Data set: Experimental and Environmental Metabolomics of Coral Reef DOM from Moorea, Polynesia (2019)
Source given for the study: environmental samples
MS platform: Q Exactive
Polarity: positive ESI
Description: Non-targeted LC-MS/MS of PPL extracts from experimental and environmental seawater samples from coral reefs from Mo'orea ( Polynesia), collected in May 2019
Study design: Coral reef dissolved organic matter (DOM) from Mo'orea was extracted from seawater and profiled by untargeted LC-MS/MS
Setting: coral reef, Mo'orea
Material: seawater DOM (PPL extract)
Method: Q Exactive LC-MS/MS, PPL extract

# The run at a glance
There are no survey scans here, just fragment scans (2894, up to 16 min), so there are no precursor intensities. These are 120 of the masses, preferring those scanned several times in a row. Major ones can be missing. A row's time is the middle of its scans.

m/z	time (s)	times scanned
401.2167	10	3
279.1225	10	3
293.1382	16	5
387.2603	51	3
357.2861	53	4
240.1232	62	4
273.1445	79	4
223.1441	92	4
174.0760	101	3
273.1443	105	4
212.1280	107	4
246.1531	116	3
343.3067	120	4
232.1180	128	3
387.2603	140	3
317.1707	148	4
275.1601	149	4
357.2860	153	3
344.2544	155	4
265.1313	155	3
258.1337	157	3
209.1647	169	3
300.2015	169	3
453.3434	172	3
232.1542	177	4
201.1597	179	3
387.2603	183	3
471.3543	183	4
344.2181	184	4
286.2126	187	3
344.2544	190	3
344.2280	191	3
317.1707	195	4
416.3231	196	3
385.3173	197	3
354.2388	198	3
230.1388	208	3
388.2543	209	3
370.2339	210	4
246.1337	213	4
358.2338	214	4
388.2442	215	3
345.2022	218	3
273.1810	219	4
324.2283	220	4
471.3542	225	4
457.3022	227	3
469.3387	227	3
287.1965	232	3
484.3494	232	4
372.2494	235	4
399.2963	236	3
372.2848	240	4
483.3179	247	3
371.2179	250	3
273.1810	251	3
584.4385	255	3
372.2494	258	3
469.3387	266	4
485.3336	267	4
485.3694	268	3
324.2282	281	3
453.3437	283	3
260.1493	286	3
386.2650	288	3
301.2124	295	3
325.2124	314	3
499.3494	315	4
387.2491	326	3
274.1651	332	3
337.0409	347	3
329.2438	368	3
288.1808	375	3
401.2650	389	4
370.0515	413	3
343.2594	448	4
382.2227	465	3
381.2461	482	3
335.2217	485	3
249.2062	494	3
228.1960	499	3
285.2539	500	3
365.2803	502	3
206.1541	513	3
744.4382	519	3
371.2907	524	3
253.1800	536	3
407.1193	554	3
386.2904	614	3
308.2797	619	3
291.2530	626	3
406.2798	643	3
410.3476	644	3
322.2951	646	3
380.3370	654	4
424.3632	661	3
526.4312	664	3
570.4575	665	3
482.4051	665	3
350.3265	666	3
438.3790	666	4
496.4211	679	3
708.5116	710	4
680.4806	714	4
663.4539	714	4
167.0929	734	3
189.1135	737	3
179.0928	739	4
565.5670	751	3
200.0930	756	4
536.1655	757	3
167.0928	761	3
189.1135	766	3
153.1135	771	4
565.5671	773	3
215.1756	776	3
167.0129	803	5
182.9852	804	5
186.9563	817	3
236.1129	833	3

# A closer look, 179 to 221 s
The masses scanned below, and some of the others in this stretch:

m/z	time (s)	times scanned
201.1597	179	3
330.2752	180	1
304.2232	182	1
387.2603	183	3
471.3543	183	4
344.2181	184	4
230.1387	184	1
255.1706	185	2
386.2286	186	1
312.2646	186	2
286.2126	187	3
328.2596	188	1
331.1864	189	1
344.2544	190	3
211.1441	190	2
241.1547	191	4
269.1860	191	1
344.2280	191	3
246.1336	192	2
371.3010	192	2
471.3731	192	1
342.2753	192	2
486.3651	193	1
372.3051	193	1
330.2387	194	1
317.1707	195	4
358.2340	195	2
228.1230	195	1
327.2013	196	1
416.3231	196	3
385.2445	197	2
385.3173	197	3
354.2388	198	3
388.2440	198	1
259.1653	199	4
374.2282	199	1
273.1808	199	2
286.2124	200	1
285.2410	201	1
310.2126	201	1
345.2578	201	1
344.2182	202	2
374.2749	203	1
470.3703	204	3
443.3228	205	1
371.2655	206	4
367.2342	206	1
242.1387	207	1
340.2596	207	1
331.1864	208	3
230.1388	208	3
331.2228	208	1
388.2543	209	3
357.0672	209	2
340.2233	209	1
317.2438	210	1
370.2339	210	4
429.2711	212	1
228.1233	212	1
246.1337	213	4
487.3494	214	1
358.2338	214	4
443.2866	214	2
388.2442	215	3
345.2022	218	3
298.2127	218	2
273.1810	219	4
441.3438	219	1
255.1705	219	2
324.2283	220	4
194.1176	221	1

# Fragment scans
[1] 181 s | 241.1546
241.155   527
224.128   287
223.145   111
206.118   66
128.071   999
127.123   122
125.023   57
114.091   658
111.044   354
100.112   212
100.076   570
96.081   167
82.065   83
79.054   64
Ion formula C12H21N2O3+; adduct and structure open. Estimated probability 0.99.
Peak assignments:
m/z 79.054 C6H7+
m/z 82.065 C5H8N+
m/z 96.081 C6H10N+
m/z 100.076 C5H10NO+
m/z 100.112 C6H14N+
m/z 111.044 C6H7O2+
m/z 114.091 C6H12NO+
m/z 125.023 C6H5O3+
m/z 127.123 C7H15N2+
m/z 206.118 C12H16NO2+ (loss of H2O + NH3)
m/z 223.145 C12H19N2O2+ (loss of H2O)
m/z 224.128 C12H18NO3+ (loss of NH3)
m/z 241.155 C12H21N2O3+ precursor

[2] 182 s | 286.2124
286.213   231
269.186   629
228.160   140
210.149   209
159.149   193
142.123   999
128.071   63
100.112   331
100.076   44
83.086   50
Ion C14H28N3O3+, likely [M+H]+ of C14H27N3O3; structure open. Estimated probability 0.85.
Possible structures for C14H27N3O3 [M+H]+ (probability):
CC(=O)NCCCCCCNC(=O)CCCCC(N)=O (in silico), p=0.19
other, p=0.81
Peak assignments:
m/z 83.086 C6H11+
m/z 100.076 C5H10NO+
m/z 100.112 C6H14N+
m/z 142.123 C8H16NO+
m/z 159.149 C8H19N2O+
m/z 210.149 C12H20NO2+ (loss of C2H8N2O)
m/z 228.160 C12H22NO3+ (loss of C2H6N2)
m/z 269.186 C14H25N2O3+ (loss of NH3)
m/z 286.213 C14H28N3O3+ precursor

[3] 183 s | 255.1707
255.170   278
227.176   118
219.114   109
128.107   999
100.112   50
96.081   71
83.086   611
Ion formula probably C13H23N2O3+. Possibly formed in the source. Estimated probability 0.86.
Peak assignments:
m/z 83.086 C6H11+
m/z 96.081 C6H10N+
m/z 100.112 C6H14N+
m/z 128.107 C7H14NO+
m/z 227.176 C12H23N2O2+ (loss of CO)
m/z 255.170 C13H23N2O3+ precursor

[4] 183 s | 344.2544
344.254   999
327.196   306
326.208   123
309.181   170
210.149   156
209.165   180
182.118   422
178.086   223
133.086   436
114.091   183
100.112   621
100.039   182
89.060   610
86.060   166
Ion C17H34N3O4+, likely [M+H]+ of C17H33N3O4; structure open. Estimated probability 0.87.
Peak assignments:
m/z 86.060 C4H8NO+
m/z 100.039 C4H6NO2+
m/z 100.112 C6H14N+
m/z 114.091 C6H12NO+
m/z 178.086 C10H12NO2+
m/z 182.118 C10H16NO2+
m/z 209.165 C12H21N2O+
m/z 210.149 C12H20NO2+
m/z 344.254 C17H34N3O4+ precursor

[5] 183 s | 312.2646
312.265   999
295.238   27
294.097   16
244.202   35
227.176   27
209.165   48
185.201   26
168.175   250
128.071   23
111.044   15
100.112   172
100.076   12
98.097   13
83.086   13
Ion formula C17H34N3O2+; adduct and structure open. Estimated probability 0.97.
Peak assignments:
m/z 83.086 C6H11+
m/z 98.097 C6H12N+
m/z 100.076 C5H10NO+
m/z 100.112 C6H14N+
m/z 111.044 C6H7O2+
m/z 168.175 C11H22N+
m/z 185.201 C11H25N2+
m/z 209.165 C12H21N2O+
m/z 227.176 C12H23N2O2+ (loss of C5H11N)
m/z 244.202 C12H26N3O2+ (loss of C5H8)
m/z 295.238 C17H31N2O2+ (loss of NH3)
m/z 312.265 C17H34N3O2+ precursor

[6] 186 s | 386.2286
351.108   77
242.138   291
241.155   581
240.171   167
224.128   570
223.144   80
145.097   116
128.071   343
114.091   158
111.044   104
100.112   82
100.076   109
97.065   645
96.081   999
Ion formula probably C18H32N3O6+. Estimated probability 0.70.
Peak assignments:
m/z 96.081 C6H10N+
m/z 97.065 C6H9O+
m/z 100.076 C5H10NO+
m/z 100.112 C6H14N+
m/z 111.044 C6H7O2+
m/z 114.091 C6H12NO+
m/z 145.097 C6H13N2O2+
m/z 223.144 C12H19N2O2+
m/z 224.128 C12H18NO3+
m/z 240.171 C12H22N3O2+
m/z 241.155 C12H21N2O3+
m/z 242.138 C12H20NO4+

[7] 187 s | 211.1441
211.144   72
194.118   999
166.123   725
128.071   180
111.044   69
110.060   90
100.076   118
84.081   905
Ion C11H19N2O2+, likely [M+H]+ of C11H18N2O2; structure open. Estimated probability 0.74.
Peak assignments:
m/z 84.081 C5H10N+
m/z 100.076 C5H10NO+
m/z 110.060 C6H8NO+
m/z 111.044 C6H7O2+
m/z 166.123 C10H16NO+ (loss of CH3NO)
m/z 194.118 C11H16NO2+ (loss of NH3)
m/z 211.144 C11H19N2O2+ precursor

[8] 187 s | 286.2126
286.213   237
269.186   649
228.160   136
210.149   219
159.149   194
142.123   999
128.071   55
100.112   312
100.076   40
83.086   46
Ion formula C14H28N3O3+; adduct and structure open. Estimated probability 0.98.
Peak assignments:
m/z 83.086 C6H11+
m/z 100.076 C5H10NO+
m/z 100.112 C6H14N+
m/z 142.123 C8H16NO+
m/z 159.149 C8H19N2O+
m/z 210.149 C12H20NO2+ (loss of C2H8N2O)
m/z 228.160 C12H22NO3+ (loss of C2H6N2)
m/z 269.186 C14H25N2O3+ (loss of NH3)
m/z 286.213 C14H28N3O3+ precursor

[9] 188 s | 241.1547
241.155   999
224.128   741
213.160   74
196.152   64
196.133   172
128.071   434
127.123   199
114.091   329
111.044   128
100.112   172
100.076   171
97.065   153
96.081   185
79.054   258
Ion formula C12H21N2O3+; adduct and structure open. Estimated probability 0.97.
Peak assignments:
m/z 79.054 C6H7+
m/z 96.081 C6H10N+
m/z 97.065 C6H9O+
m/z 100.076 C5H10NO+
m/z 100.112 C6H14N+
m/z 111.044 C6H7O2+
m/z 114.091 C6H12NO+
m/z 127.123 C7H15N2+
m/z 196.133 C11H18NO2+ (loss of CH3NO)
m/z 213.160 C11H21N2O2+ (loss of CO)
m/z 224.128 C12H18NO3+ (loss of NH3)
m/z 241.155 C12H21N2O3+ precursor

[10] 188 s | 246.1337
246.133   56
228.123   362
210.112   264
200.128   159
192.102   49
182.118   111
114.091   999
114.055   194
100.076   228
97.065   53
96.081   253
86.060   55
Ion C11H20NO5+, likely [M+H]+ of C11H19NO5; structure open. Estimated probability 1.00. Class: Fatty Acyls.
Possible structures for C11H19NO5 [M+H]+ (probability):
6-(4-carboxybutanoylamino)hexanoic acid, O=C(O)CCCCCNC(=O)CCCC(=O)O (in silico), p=0.19
other, p=0.81
Peak assignments:
m/z 86.060 C4H8NO+
m/z 96.081 C6H10N+
m/z 97.065 C6H9O+
m/z 100.076 C5H10NO+
m/z 114.055 C5H8NO2+
m/z 114.091 C6H12NO+
m/z 182.118 C10H16NO2+ (loss of CH2O2 + H2O)
m/z 192.102 C11H14NO2+ (loss of 3 H2O)
m/z 200.128 C10H18NO3+ (loss of CH2O2)
m/z 210.112 C11H16NO3+ (loss of 2 H2O)
m/z 228.123 C11H18NO4+ (loss of H2O)
m/z 246.133 C11H20NO5+ precursor

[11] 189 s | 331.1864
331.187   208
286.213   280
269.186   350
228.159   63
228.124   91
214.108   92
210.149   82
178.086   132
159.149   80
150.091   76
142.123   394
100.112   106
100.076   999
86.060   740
Ion C15H27N2O6+, likely [M+H]+ of C15H26N2O6; structure open. Estimated probability 0.83.
Peak assignments:
m/z 86.060 C4H8NO+
m/z 100.076 C5H10NO+
m/z 100.112 C6H14N+
m/z 142.123 C8H16NO+
m/z 150.091 C9H12NO+
m/z 159.149 C8H19N2O+
m/z 178.086 C10H12NO2+
m/z 210.149 C12H20NO2+
m/z 214.108 C10H16NO4+
m/z 228.124 C11H18NO4+
m/z 228.159 C12H22NO3+
m/z 269.186 C14H25N2O3+ (loss of CH2O3)
m/z 331.187 C15H27N2O6+ precursor

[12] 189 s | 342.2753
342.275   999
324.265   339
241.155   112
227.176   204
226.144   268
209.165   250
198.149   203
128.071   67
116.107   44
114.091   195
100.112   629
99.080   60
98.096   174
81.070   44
Ion C18H36N3O3+, likely [M+H]+ of C18H35N3O3; structure open. Estimated probability 0.89. Class: Fatty Acyls.
Peak assignments:
m/z 81.070 C6H9+
m/z 98.096 C6H12N+
m/z 99.080 C6H11O+
m/z 100.112 C6H14N+
m/z 114.091 C6H12NO+
m/z 116.107 C6H14NO+
m/z 198.149 C11H20NO2+
m/z 209.165 C12H21N2O+
m/z 226.144 C12H20NO3+
m/z 227.176 C12H23N2O2+
m/z 241.155 C12H21N2O3+
m/z 324.265 C18H34N3O2+ (loss of H2O)
m/z 342.275 C18H36N3O3+ precursor

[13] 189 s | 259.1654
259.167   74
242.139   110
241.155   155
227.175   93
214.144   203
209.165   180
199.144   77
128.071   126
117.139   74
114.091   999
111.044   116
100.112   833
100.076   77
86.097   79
Ion C12H23N2O4+, likely [M+H]+ of C12H22N2O4; structure open. Estimated probability 0.96.
Peak assignments:
m/z 86.097 C5H12N+
m/z 100.076 C5H10NO+
m/z 100.112 C6H14N+
m/z 111.044 C6H7O2+
m/z 114.091 C6H12NO+
m/z 117.139 C6H17N2+
m/z 199.144 C10H19N2O2+ (loss of C2H4O2)
m/z 214.144 C11H20NO3+ (loss of CH3NO)
m/z 241.155 C12H21N2O3+ (loss of H2O)
m/z 242.139 C12H20NO4+ (loss of NH3)
m/z 259.167 C12H23N2O4+ precursor

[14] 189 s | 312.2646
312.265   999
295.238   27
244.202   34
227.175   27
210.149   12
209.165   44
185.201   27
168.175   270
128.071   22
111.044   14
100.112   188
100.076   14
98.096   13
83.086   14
Ion formula C17H34N3O2+; adduct and structure open. Estimated probability 0.97.
Peak assignments:
m/z 83.086 C6H11+
m/z 98.096 C6H12N+
m/z 100.076 C5H10NO+
m/z 100.112 C6H14N+
m/z 111.044 C6H7O2+
m/z 168.175 C11H22N+
m/z 185.201 C11H25N2+
m/z 209.165 C12H21N2O+
m/z 210.149 C12H20NO2+
m/z 227.175 C12H23N2O2+ (loss of C5H11N)
m/z 244.202 C12H26N3O2+ (loss of C5H8)
m/z 295.238 C17H31N2O2+ (loss of NH3)
m/z 312.265 C17H34N3O2+ precursor

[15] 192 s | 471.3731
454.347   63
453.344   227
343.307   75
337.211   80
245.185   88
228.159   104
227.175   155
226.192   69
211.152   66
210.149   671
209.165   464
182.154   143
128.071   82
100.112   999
Low-mass fragments fit 100.112 C6H14N+. Tentative formulas, best first: C25H51N4O2S+, score 0.35.

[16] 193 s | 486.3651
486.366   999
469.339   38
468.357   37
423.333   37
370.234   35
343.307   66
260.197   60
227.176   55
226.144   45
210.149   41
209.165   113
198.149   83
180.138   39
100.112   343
Ion C24H48N5O5+, likely [M+H]+ of C24H47N5O5; structure open. Estimated probability 0.95.
Peak assignments:
m/z 100.112 C6H14N+
m/z 180.138 C11H18NO+
m/z 198.149 C11H20NO2+
m/z 209.165 C12H21N2O+
m/z 210.149 C12H20NO2+
m/z 226.144 C12H20NO3+
m/z 227.176 C12H23N2O2+
m/z 260.197 C12H26N3O3+
m/z 343.307 C18H39N4O2+
m/z 370.234 C18H32N3O5+
m/z 423.333 C23H43N4O3+ (loss of CH5NO2)
m/z 469.339 C24H45N4O5+ (loss of NH3)
m/z 486.366 C24H48N5O5+ precursor

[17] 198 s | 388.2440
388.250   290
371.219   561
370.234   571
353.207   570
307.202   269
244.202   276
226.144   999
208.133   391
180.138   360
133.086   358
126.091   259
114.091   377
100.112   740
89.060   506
Ion formula C18H34N3O6+; adduct and structure open. Estimated probability 0.96.
Peak assignments:
m/z 89.060 C4H9O2+
m/z 100.112 C6H14N+
m/z 114.091 C6H12NO+
m/z 126.091 C7H12NO+
m/z 133.086 C6H13O3+
m/z 180.138 C11H18NO+
m/z 208.133 C12H18NO2+
m/z 226.144 C12H20NO3+
m/z 244.202 C12H26N3O2+
m/z 307.202 C17H27N2O3+
m/z 353.207 C18H29N2O5+ (loss of H2O + NH3)
m/z 370.234 C18H32N3O5+ (loss of H2O)
m/z 371.219 C18H31N2O6+ (loss of NH3)

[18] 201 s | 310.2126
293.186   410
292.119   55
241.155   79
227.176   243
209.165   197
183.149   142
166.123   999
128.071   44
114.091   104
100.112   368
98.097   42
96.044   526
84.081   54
Ion formula C16H28N3O3+; adduct and structure open. Estimated probability 0.99.
Peak assignments:
m/z 84.081 C5H10N+
m/z 96.044 C5H6NO+
m/z 98.097 C6H12N+
m/z 100.112 C6H14N+
m/z 114.091 C6H12NO+
m/z 166.123 C10H16NO+
m/z 183.149 C10H19N2O+
m/z 209.165 C12H21N2O+
m/z 227.176 C12H23N2O2+ (loss of C4H5NO)
m/z 241.155 C12H21N2O3+ (loss of C4H7N)
m/z 293.186 C16H25N2O3+ (loss of NH3)

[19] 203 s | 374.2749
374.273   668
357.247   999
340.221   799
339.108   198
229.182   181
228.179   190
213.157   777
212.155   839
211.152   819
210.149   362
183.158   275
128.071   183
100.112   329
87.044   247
Ion formula probably C16H40NO8+. This ion alone may not settle the call.

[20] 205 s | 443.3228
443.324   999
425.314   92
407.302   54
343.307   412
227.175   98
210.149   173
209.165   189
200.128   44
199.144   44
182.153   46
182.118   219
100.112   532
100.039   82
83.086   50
Ion C22H43N4O5+, likely [M+H]+ of C22H42N4O5; structure open. Estimated probability 0.96. Class: Fatty Acyls.
Possible structures for C22H42N4O5 [M+H]+ (probability):
NCCCCCCNC(=O)CCCCC(=O)NCCCCCCNC(=O)CCC(=O)O (in silico), p=0.15
other, p=0.85
Peak assignments:
m/z 83.086 C6H11+
m/z 100.039 C4H6NO2+
m/z 100.112 C6H14N+
m/z 182.118 C10H16NO2+
m/z 182.153 C11H20NO+
m/z 199.144 C10H19N2O2+
m/z 200.128 C10H18NO3+
m/z 209.165 C12H21N2O+
m/z 210.149 C12H20NO2+
m/z 227.175 C12H23N2O2+
m/z 343.307 C18H39N4O2+
m/z 407.302 C22H39N4O3+ (loss of 2 H2O)
m/z 443.324 C22H43N4O5+ precursor

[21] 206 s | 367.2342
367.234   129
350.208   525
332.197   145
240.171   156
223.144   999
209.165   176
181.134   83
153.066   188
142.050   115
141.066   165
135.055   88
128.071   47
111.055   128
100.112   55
Ion C18H31N4O4+, likely [M+H]+ of C18H30N4O4; structure open. Estimated probability 0.72.
Peak assignments:
m/z 100.112 C6H14N+
m/z 111.055 C5H7N2O+
m/z 135.055 C7H7N2O+
m/z 141.066 C6H9N2O2+
m/z 142.050 C6H8NO3+
m/z 153.066 C7H9N2O2+
m/z 181.134 C10H17N2O+
m/z 209.165 C12H21N2O+
m/z 223.144 C12H19N2O2+
m/z 240.171 C12H22N3O2+
m/z 332.197 C18H26N3O3+ (loss of H2O + NH3)
m/z 350.208 C18H28N3O4+ (loss of NH3)
m/z 367.234 C18H31N4O4+ precursor

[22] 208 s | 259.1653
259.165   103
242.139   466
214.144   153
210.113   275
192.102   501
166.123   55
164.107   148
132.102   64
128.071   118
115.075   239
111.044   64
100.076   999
Ion C12H23N2O4+, likely [M+H]+ of C12H22N2O4; structure open. Estimated probability 0.81.
Peak assignments:
m/z 100.076 C5H10NO+
m/z 111.044 C6H7O2+
m/z 115.075 C6H11O2+
m/z 132.102 C6H14NO2+
m/z 164.107 C10H14NO+
m/z 166.123 C10H16NO+ (loss of C2H7NO3)
m/z 192.102 C11H14NO2+
m/z 210.113 C11H16NO3+
m/z 214.144 C11H20NO3+ (loss of CH3NO)
m/z 242.139 C12H20NO4+ (loss of NH3)
m/z 259.165 C12H23N2O4+ precursor

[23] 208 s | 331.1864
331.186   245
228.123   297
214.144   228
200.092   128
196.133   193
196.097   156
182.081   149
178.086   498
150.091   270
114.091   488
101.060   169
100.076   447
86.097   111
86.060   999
Ion C15H27N2O6+, likely [M+H]+ of C15H26N2O6; structure open. Estimated probability 0.95. Class: Carboxylic acids and derivatives.
Peak assignments:
m/z 86.060 C4H8NO+
m/z 86.097 C5H12N+
m/z 100.076 C5H10NO+
m/z 101.060 C5H9O2+
m/z 114.091 C6H12NO+
m/z 150.091 C9H12NO+
m/z 178.086 C10H12NO2+
m/z 182.081 C9H12NO3+
m/z 196.097 C10H14NO3+
m/z 196.133 C11H18NO2+
m/z 200.092 C9H14NO4+
m/z 214.144 C11H20NO3+
m/z 228.123 C11H18NO4+
m/z 331.186 C15H27N2O6+ precursor

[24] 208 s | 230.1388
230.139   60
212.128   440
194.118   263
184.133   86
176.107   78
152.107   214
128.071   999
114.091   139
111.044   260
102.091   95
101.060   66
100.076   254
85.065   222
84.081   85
Ion C11H20NO4+, likely [M+H]+ of C11H19NO4; structure open. Estimated probability 0.78.
Peak assignments:
m/z 84.081 C5H10N+
m/z 85.065 C5H9O+
m/z 100.076 C5H10NO+
m/z 101.060 C5H9O2+
m/z 102.091 C5H12NO+
m/z 111.044 C6H7O2+
m/z 114.091 C6H12NO+
m/z 152.107 C9H14NO+ (loss of C2H6O3)
m/z 176.107 C11H14NO+ (loss of 3 H2O)
m/z 184.133 C10H18NO2+ (loss of CH2O2)
m/z 194.118 C11H16NO2+ (loss of 2 H2O)
m/z 212.128 C11H18NO3+ (loss of H2O)
m/z 230.139 C11H20NO4+ precursor

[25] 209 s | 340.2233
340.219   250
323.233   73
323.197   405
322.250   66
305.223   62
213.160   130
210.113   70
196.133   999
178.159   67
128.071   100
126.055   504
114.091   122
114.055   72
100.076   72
Ion formula C17H30N3O4+; adduct and structure open. Estimated probability 0.91.
Peak assignments:
m/z 100.076 C5H10NO+
m/z 114.055 C5H8NO2+
m/z 114.091 C6H12NO+
m/z 126.055 C6H8NO2+
m/z 178.159 C12H20N+
m/z 196.133 C11H18NO2+
m/z 210.113 C11H16NO3+
m/z 213.160 C11H21N2O2+
m/z 323.197 C17H27N2O4+ (loss of NH3)

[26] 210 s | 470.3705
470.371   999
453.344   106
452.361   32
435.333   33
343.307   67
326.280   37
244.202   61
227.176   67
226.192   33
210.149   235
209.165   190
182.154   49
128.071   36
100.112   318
Ion C24H48N5O4+, likely [M+H]+ of C24H47N5O4; structure open. Estimated probability 0.99.
Peak assignments:
m/z 100.112 C6H14N+
m/z 182.154 C11H20NO+
m/z 209.165 C12H21N2O+
m/z 210.149 C12H20NO2+
m/z 226.192 C12H24N3O+
m/z 227.176 C12H23N2O2+
m/z 244.202 C12H26N3O2+
m/z 326.280 C18H36N3O2+
m/z 343.307 C18H39N4O2+
m/z 435.333 C24H43N4O3+ (loss of H2O + NH3)
m/z 452.361 C24H46N5O3+ (loss of H2O)
m/z 453.344 C24H45N4O4+ (loss of NH3)
m/z 470.371 C24H48N5O4+ precursor

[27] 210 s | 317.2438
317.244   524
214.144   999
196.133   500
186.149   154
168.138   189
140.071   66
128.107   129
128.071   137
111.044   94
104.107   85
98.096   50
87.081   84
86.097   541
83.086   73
Ion C16H33N2O4+, likely [M+H]+ of C16H32N2O4; structure open. Estimated probability 0.89. Class: Fatty Acyls.
Possible structures for C16H32N2O4 [M+H]+ (probability):
O=C(CCCCC(=O)NCCCCCO)NCCCCCO (in silico), p=0.15
other, p=0.85
Peak assignments:
m/z 83.086 C6H11+
m/z 86.097 C5H12N+
m/z 87.081 C5H11O+
m/z 98.096 C6H12N+
m/z 104.107 C5H14NO+
m/z 111.044 C6H7O2+
m/z 128.107 C7H14NO+
m/z 140.071 C7H10NO2+
m/z 168.138 C10H18NO+
m/z 186.149 C10H20NO2+
m/z 214.144 C11H20NO3+
m/z 317.244 C16H33N2O4+ precursor

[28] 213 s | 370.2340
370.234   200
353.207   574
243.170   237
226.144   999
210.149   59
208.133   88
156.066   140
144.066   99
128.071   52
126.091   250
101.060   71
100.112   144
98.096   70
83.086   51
Ion formula C18H32N3O5+; adduct and structure open. Estimated probability 0.91.
Peak assignments:
m/z 83.086 C6H11+
m/z 98.096 C6H12N+
m/z 100.112 C6H14N+
m/z 101.060 C5H9O2+
m/z 126.091 C7H12NO+
m/z 144.066 C6H10NO3+
m/z 156.066 C7H10NO3+
m/z 208.133 C12H18NO2+
m/z 210.149 C12H20NO2+
m/z 226.144 C12H20NO3+
m/z 243.170 C12H23N2O3+
m/z 353.207 C18H29N2O5+ (loss of NH3)
m/z 370.234 C18H32N3O5+ precursor

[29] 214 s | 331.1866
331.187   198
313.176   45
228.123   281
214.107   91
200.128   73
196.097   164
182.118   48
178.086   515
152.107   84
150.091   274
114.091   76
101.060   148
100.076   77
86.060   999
Ion C15H27N2O6+, likely [M+H]+ of C15H26N2O6; structure open. Estimated probability 0.99. Class: Carboxylic acids and derivatives.
Possible structures for C15H26N2O6 [M+H]+ (probability):
O=C(O)CCCNC(=O)CCCCCC(=O)NCCCC(=O)O, p=0.10
other, p=0.90
Peak assignments:
m/z 86.060 C4H8NO+
m/z 100.076 C5H10NO+
m/z 101.060 C5H9O2+
m/z 114.091 C6H12NO+
m/z 150.091 C9H12NO+
m/z 152.107 C9H14NO+
m/z 178.086 C10H12NO2+
m/z 182.118 C10H16NO2+
m/z 196.097 C10H14NO3+
m/z 200.128 C10H18NO3+
m/z 214.107 C10H16NO4+
m/z 228.123 C11H18NO4+
m/z 313.176 C15H25N2O5+ (loss of H2O)
m/z 331.187 C15H27N2O6+ precursor

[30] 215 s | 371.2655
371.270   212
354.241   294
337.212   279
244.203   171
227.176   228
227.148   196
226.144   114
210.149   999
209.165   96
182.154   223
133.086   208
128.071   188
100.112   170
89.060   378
Ion C18H35N4O4+, likely [M+H]+ of C18H34N4O4; structure open. Estimated probability 0.81.
Possible structures for C18H34N4O4 [M+H]+ (probability):
N'-[6-[(6-amino-6-oxohexanoyl)amino]hexyl]hexanediamide, NC(=O)CCCCC(=O)NCCCCCCNC(=O)CCCCC(N)=O, p=0.49
other, p=0.51
Peak assignments:
m/z 100.112 C6H14N+
m/z 182.154 C11H20NO+
m/z 209.165 C12H21N2O+
m/z 210.149 C12H20NO2+
m/z 226.144 C12H20NO3+
m/z 227.176 C12H23N2O2+
m/z 244.203 C12H26N3O2+
m/z 371.270 C18H35N4O4+ precursor

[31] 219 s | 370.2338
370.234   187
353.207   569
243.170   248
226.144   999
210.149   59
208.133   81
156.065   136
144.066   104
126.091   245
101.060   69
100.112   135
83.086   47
Ion formula C18H32N3O5+; adduct and structure open. Estimated probability 0.91.
Peak assignments:
m/z 83.086 C6H11+
m/z 100.112 C6H14N+
m/z 101.060 C5H9O2+
m/z 126.091 C7H12NO+
m/z 144.066 C6H10NO3+
m/z 156.065 C7H10NO3+
m/z 208.133 C12H18NO2+
m/z 210.149 C12H20NO2+
m/z 226.144 C12H20NO3+
m/z 243.170 C12H23N2O3+
m/z 353.207 C18H29N2O5+ (loss of NH3)
m/z 370.234 C18H32N3O5+ precursor

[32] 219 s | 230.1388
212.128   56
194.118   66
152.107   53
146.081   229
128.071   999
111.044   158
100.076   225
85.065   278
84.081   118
Ion C11H20NO4+, likely [M+H]+ of C11H19NO4; structure open. Estimated probability 0.78.
Peak assignments:
m/z 84.081 C5H10N+
m/z 85.065 C5H9O+
m/z 100.076 C5H10NO+
m/z 111.044 C6H7O2+
m/z 146.081 C6H12NO3+ (loss of C5H8O)
m/z 152.107 C9H14NO+ (loss of C2H6O3)
m/z 194.118 C11H16NO2+ (loss of 2 H2O)
m/z 212.128 C11H18NO3+ (loss of H2O)

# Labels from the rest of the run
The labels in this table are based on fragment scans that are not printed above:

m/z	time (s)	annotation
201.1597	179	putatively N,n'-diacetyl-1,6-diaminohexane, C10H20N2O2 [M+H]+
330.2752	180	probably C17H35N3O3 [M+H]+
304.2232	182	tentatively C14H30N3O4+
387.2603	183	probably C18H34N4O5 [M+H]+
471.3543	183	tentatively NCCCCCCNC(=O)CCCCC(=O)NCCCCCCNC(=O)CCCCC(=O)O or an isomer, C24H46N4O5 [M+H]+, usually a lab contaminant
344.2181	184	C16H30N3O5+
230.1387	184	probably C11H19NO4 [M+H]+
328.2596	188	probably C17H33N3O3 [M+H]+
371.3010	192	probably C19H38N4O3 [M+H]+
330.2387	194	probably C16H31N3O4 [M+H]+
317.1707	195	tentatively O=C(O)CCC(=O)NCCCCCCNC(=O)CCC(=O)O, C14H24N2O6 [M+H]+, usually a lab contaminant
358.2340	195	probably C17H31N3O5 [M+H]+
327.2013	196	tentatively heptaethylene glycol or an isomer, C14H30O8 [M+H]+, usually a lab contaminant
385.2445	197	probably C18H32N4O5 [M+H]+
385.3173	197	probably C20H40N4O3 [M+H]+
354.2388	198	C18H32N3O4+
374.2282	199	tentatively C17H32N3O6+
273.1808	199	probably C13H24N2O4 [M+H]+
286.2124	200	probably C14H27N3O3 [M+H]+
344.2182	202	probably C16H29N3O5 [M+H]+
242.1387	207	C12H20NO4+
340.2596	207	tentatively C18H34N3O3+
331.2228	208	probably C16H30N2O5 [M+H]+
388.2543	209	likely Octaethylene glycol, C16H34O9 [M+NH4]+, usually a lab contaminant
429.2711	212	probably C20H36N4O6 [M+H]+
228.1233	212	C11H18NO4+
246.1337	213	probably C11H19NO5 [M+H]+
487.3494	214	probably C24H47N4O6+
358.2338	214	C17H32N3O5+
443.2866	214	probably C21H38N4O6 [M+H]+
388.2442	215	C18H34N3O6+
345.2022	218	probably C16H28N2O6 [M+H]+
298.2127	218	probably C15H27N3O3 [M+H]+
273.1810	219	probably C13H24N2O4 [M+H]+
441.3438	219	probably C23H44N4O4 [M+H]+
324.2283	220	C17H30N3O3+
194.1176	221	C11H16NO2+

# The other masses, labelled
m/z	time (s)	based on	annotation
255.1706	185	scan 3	tentatively C13H23N2O3+
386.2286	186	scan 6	tentatively C18H32N3O6+
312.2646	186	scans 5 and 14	C17H34N3O2+
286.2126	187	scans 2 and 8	probably C14H27N3O3 [M+H]+
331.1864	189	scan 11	probably C15H26N2O6 [M+H]+
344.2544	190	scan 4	probably C17H33N3O4 [M+H]+
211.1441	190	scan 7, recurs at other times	probably C11H18N2O2 [M+H]+ (perhaps background, or a peak's tail)
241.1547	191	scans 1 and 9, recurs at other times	C12H21N2O3+ (perhaps background, or a peak's tail)
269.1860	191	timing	probably [M+H-NH3]+ of the molecule that gives 286.2126 (C14H27N3O3)
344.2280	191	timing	probably [M+NH4]+ of the molecule that gives 327.2013 (tentatively heptaethylene glycol or an isomer), usually a lab contaminant
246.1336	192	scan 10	probably C11H19NO5 [M+H]+
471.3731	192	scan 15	unassigned
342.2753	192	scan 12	probably C18H35N3O3 [M+H]+
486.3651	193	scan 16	probably C24H47N5O5 [M+H]+
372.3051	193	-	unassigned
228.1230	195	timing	probably [M+H-H2O]+ of the molecule that gives 246.1336 (C11H19NO5)
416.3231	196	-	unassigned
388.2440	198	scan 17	C18H34N3O6+
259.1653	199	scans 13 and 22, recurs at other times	probably C12H22N2O4 [M+H]+ (perhaps background, or a peak's tail)
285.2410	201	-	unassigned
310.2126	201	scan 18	C16H28N3O3+
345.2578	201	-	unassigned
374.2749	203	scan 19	tentatively C16H40NO8+
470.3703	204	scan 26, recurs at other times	probably C24H47N5O4 [M+H]+ (perhaps background, or a peak's tail)
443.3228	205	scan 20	probably C22H42N4O5 [M+H]+
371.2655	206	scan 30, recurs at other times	probably C18H34N4O4 [M+H]+ (perhaps background, or a peak's tail)
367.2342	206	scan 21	probably C18H30N4O4 [M+H]+
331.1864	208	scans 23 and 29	probably C15H26N2O6 [M+H]+
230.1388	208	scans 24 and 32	probably C11H19NO4 [M+H]+
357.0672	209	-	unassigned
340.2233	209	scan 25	C17H30N3O4+
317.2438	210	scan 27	probably C16H32N2O4 [M+H]+
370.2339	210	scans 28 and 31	C18H32N3O5+
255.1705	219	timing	probably [M+H-H2O]+ of the molecule that gives 273.1810 (C13H24N2O4)

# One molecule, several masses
- At 187 s, 2 masses probably come from one molecule, C14H27N3O3: 286.2126 [M+H]+ and 269.1860 [M+H-NH3]+.
- At 192 s, 2 masses probably come from one molecule, C11H19NO5: 246.1336 [M+H]+ and 228.1230 [M+H-H2O]+.
- At 196 s, 2 masses probably come from one molecule, tentatively heptaethylene glycol or an isomer (C14H30O8), usually a lab contaminant: 327.2013 [M+H]+ and 344.2280 [M+NH4]+.
- At 219 s, 2 masses probably come from one molecule, C13H24N2O4: 273.1810 [M+H]+ and 255.1705 [M+H-H2O]+.